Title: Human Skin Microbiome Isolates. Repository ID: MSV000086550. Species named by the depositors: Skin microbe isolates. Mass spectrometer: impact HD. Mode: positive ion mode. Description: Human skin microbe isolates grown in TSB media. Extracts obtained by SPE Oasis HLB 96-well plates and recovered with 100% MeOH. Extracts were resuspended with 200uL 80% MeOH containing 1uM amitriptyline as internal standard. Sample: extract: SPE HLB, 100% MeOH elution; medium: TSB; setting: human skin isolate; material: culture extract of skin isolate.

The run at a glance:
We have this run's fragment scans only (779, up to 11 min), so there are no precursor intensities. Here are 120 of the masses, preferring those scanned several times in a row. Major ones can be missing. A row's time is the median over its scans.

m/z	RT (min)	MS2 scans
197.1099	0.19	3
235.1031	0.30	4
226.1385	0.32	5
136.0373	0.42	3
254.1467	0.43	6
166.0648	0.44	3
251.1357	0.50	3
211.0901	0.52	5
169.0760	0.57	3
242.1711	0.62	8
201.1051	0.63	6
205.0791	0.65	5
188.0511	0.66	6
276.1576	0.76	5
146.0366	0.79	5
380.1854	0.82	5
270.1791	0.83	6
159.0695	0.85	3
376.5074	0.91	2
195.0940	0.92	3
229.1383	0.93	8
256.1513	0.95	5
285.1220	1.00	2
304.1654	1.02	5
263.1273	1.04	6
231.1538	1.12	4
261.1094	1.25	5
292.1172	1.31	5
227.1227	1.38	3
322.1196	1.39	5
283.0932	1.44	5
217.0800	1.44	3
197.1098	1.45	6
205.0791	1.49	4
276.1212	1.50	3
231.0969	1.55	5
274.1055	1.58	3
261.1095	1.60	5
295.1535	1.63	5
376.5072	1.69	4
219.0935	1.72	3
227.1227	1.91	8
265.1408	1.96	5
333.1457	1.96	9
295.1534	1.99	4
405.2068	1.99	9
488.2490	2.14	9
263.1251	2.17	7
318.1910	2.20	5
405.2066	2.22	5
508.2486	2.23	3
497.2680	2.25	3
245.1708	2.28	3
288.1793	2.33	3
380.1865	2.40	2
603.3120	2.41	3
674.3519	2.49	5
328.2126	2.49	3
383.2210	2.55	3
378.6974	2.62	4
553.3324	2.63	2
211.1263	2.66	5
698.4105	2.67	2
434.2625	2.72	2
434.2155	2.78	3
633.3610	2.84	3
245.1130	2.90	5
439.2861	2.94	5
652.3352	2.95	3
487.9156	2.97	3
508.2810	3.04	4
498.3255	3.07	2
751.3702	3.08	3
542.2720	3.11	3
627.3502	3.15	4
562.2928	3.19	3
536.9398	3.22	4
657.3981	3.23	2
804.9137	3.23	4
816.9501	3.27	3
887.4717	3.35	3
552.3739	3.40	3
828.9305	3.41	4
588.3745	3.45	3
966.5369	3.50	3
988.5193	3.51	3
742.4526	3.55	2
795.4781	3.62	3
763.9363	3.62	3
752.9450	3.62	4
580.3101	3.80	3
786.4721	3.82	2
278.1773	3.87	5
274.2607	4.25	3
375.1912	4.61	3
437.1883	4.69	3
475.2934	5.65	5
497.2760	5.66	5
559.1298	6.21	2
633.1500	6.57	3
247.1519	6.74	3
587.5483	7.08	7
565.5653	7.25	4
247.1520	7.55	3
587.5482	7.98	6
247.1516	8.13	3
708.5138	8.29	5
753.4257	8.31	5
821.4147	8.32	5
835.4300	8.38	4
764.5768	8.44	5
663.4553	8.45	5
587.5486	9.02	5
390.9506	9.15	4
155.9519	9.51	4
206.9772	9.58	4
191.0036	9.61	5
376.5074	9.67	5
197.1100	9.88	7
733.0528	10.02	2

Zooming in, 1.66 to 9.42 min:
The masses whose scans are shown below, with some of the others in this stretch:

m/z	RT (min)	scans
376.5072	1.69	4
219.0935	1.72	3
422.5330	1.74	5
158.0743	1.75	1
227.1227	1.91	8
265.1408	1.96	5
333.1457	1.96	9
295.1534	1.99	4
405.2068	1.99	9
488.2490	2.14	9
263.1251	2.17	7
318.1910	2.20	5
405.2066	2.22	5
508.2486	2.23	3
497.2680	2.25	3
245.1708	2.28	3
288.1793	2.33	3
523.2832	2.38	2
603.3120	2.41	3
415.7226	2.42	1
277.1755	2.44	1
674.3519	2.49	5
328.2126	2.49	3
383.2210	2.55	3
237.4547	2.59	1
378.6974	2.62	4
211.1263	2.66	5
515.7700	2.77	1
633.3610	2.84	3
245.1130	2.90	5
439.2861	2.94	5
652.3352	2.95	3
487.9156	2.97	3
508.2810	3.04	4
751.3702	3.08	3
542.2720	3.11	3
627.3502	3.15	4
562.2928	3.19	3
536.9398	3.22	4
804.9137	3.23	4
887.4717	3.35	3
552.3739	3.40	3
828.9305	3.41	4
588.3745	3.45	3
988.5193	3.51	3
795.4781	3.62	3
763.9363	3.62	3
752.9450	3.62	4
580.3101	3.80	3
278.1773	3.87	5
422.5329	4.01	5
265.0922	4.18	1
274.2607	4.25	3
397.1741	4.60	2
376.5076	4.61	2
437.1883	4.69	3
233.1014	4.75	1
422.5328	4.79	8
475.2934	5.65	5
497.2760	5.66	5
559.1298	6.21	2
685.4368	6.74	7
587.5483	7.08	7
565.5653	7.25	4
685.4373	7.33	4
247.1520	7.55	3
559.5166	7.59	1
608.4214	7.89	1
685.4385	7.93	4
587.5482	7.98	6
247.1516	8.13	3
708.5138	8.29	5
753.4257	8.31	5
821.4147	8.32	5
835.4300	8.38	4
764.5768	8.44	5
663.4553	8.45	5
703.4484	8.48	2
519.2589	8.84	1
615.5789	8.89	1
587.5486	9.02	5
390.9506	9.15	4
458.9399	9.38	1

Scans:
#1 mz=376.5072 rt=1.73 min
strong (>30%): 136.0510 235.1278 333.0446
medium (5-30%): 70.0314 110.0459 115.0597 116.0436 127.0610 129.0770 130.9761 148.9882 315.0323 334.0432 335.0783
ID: Reads as inorganic or metal-containing ion. This scan alone may not settle the call. Confidence 0.78.

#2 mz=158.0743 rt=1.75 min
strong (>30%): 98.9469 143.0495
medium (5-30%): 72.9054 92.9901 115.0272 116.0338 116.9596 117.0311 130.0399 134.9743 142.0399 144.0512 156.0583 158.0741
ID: Not annotated.

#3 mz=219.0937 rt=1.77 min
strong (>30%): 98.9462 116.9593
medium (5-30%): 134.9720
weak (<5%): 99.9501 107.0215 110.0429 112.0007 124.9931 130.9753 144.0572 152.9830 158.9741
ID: Reads as inorganic or metal-containing ion. Confidence 0.80.

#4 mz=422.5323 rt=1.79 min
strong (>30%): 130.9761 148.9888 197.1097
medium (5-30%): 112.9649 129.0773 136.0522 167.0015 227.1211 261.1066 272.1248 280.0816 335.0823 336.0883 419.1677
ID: Reads as inorganic or metal-containing ion. This scan alone may not settle the call. Confidence 0.78.

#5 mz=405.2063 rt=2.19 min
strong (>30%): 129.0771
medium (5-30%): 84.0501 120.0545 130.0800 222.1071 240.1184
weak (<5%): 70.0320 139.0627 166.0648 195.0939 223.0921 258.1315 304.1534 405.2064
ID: Likely magnesium adduct ion: MgC14H34N2O8Na+. Confidence 0.58.

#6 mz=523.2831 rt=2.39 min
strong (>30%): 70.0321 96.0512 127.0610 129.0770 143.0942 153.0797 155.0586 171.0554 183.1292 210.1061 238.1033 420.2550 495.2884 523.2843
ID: Neutral losses: CO to 495.2884.

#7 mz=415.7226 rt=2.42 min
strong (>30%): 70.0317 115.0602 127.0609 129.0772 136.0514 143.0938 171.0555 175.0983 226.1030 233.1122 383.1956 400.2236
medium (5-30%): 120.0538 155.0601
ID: No annotation.

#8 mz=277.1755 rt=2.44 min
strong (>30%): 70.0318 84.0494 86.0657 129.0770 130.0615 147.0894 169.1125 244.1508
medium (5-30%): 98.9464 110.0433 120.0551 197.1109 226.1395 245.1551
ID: Small ions: 120.0551 C6H6N3+.

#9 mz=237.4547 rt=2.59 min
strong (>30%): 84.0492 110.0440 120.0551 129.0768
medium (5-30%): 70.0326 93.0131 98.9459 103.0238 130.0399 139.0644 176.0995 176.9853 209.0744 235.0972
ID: Not annotated.

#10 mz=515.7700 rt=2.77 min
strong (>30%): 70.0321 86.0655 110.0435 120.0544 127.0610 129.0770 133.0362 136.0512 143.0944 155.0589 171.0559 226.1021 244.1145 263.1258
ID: No confident match or formula.

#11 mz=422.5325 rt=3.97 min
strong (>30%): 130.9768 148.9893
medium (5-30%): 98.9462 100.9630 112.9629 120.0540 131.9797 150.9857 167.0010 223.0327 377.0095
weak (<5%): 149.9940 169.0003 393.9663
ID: Reads as inorganic or metal-containing ion. Confidence 0.80.

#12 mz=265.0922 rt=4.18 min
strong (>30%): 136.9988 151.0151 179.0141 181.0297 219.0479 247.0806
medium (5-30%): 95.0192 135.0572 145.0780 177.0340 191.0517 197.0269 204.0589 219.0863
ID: Neutral losses: H2O to 247.0806, CH2O2 to 219.0863.

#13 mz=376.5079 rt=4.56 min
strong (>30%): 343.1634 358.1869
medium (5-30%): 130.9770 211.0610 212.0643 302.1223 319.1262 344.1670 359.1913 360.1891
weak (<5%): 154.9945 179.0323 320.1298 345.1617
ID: Reads as inorganic or metal-containing ion. This scan alone may not settle the call. Confidence 0.75.

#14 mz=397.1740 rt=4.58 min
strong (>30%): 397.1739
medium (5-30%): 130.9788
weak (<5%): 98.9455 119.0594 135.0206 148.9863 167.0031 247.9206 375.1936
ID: Best ion formula, uncertain: C20H26N2NaO5+. This scan alone may not settle the call.

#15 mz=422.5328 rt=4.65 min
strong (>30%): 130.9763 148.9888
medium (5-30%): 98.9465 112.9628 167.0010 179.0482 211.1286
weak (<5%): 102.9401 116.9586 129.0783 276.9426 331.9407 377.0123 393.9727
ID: Reads as inorganic or metal-containing ion. Confidence 0.80.

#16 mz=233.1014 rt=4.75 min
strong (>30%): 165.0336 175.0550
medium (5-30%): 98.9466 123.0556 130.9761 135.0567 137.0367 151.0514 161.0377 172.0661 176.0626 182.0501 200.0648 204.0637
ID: Small ions: 123.0556 C6H7N2O+.

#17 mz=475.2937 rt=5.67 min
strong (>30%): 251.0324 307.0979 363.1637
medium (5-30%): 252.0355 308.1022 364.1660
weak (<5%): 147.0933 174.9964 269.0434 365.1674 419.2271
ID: Best ion formula, uncertain: C26H35N8O+. This ion alone may not settle the call. Much of the strong signal is not assigned to this ion.

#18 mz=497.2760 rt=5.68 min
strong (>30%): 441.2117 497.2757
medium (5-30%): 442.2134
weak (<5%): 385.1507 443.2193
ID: Best ion formula, uncertain: C26H34N8NaO+. This scan alone may not settle the call. Confidence 0.78.
Peak assignments:
497.2757 C26H34N8NaO+ precursor
441.2117 C22H26N8NaO+ loss of C4H8
385.1507 C18H18N8NaO+

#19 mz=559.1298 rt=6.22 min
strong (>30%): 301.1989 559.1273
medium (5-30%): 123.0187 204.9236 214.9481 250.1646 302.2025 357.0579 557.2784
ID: Best ion formula, uncertain: C26H25ClN6NaO3S+. This scan alone may not settle the call.

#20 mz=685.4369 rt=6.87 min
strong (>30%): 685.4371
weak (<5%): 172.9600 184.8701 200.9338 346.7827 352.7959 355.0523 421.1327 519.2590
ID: Ion formula C42H63NaO4P+; adduct and structure open. This ion alone may not settle the call.

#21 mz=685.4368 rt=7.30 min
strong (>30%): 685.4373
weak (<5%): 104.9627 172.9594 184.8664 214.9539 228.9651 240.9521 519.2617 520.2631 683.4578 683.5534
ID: Best ion formula, uncertain: C37H67O7P2+. This scan alone may not settle the call.

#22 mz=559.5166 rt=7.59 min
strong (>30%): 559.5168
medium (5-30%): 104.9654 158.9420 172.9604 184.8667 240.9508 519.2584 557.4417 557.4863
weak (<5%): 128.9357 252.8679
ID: Reads as inorganic or metal-containing ion. Confidence 0.80.

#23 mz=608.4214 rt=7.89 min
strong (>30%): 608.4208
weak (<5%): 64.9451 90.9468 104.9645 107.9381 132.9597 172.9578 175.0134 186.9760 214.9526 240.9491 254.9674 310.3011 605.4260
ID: Best ion formula, uncertain: C31H64NO6P2+. This scan alone may not settle the call.

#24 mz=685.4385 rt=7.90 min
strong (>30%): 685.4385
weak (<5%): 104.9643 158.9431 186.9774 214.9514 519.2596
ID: Best ion formula, uncertain: C42H63NaO4P+. This ion alone may not settle the call.

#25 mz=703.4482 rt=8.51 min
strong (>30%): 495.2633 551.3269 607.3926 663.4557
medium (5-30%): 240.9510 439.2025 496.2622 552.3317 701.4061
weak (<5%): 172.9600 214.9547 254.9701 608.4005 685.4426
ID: Best ion formula, uncertain: C42H65NaO5P+. Confidence 0.87.
Peak assignments:
663.4557 C42H64O4P+ loss of HNaO
607.3926 C38H56O4P+ loss of C4H9NaO
495.2633 C28H41NaO4P+
439.2025 C26H32O4P+

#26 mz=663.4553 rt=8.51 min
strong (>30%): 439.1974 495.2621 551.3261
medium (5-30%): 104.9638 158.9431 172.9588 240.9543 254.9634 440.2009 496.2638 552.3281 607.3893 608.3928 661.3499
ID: Ion formula C42H64O4P+; adduct and structure open. This scan alone may not settle the call.

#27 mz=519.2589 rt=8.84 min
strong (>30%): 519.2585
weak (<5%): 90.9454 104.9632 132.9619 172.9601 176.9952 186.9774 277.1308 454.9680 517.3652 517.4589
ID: Ion formula C27H34F3N4O3+; adduct and structure open. This scan alone may not settle the call.

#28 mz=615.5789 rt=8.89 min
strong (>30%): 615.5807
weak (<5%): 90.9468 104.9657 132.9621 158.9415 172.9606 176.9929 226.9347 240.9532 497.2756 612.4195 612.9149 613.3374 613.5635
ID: Reads as inorganic or metal-containing ion. Confidence 0.65.

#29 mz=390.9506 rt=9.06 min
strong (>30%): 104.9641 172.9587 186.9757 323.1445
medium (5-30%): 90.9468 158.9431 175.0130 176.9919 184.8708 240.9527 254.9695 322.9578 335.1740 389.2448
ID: Reads as inorganic or metal-containing ion. Confidence 0.80.

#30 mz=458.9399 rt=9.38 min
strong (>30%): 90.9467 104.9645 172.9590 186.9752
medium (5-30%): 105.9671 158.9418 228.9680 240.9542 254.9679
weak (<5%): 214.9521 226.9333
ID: Reads as inorganic or metal-containing ion. Confidence 0.80.

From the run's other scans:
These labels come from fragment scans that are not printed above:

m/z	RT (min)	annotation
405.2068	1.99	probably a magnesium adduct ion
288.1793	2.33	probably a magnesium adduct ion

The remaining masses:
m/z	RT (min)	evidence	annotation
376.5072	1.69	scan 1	probably an inorganic or metal-containing ion
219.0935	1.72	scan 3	probably an inorganic or metal-containing ion
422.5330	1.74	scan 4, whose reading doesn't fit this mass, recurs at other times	unknown (perhaps background, or a peak's tail)
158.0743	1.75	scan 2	unknown
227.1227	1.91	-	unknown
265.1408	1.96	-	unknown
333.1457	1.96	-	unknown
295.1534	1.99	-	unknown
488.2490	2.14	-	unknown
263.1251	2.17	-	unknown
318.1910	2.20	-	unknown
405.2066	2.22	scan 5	probably a magnesium adduct ion
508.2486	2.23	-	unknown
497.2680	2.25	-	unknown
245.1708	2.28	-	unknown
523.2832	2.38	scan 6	unknown
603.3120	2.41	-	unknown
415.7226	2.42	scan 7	unknown
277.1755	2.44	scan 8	unknown
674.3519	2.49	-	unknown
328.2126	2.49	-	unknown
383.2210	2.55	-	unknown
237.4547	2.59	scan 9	unknown
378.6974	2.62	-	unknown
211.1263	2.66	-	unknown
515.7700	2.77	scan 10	unknown
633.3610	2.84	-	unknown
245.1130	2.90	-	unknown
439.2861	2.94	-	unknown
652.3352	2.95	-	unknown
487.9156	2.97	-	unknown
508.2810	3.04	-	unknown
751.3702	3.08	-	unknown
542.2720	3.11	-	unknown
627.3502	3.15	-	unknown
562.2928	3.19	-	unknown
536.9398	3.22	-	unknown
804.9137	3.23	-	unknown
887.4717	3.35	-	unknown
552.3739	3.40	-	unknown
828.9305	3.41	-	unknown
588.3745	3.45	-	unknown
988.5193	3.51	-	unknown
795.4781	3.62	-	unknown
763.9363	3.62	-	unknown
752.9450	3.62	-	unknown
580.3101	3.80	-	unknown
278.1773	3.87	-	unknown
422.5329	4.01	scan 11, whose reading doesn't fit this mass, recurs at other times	unknown (perhaps background, or a peak's tail)
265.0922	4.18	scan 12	unknown
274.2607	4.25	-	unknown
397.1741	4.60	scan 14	tentatively C20H26N2NaO5+
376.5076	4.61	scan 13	probably an inorganic or metal-containing ion
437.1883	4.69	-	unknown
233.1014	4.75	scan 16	unknown
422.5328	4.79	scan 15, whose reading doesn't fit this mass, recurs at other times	unknown (perhaps background, or a peak's tail)
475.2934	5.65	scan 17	tentatively C26H35N8O+ (the spectrum may be mixed)
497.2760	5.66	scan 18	tentatively C26H34N8NaO+
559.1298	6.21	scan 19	tentatively C26H25ClN6NaO3S+
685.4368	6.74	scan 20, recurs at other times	probably C42H63NaO4P+ (perhaps background, or a peak's tail)
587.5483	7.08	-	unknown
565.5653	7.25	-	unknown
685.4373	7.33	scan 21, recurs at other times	tentatively C37H67O7P2+ (perhaps background, or a peak's tail)
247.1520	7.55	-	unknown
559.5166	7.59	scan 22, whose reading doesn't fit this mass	unknown
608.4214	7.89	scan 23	tentatively C31H64NO6P2+
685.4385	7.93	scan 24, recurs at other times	tentatively C42H63NaO4P+ (perhaps background, or a peak's tail)
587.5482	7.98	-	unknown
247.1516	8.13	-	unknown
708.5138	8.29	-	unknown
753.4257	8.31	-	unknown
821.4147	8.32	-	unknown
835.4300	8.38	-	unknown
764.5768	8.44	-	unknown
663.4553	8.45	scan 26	probably C42H64O4P+
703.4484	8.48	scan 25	tentatively C42H65NaO5P+
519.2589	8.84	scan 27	probably C27H34F3N4O3+
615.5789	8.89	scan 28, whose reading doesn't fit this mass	unknown
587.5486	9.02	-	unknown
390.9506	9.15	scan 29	probably an inorganic or metal-containing ion
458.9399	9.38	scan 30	probably an inorganic or metal-containing ion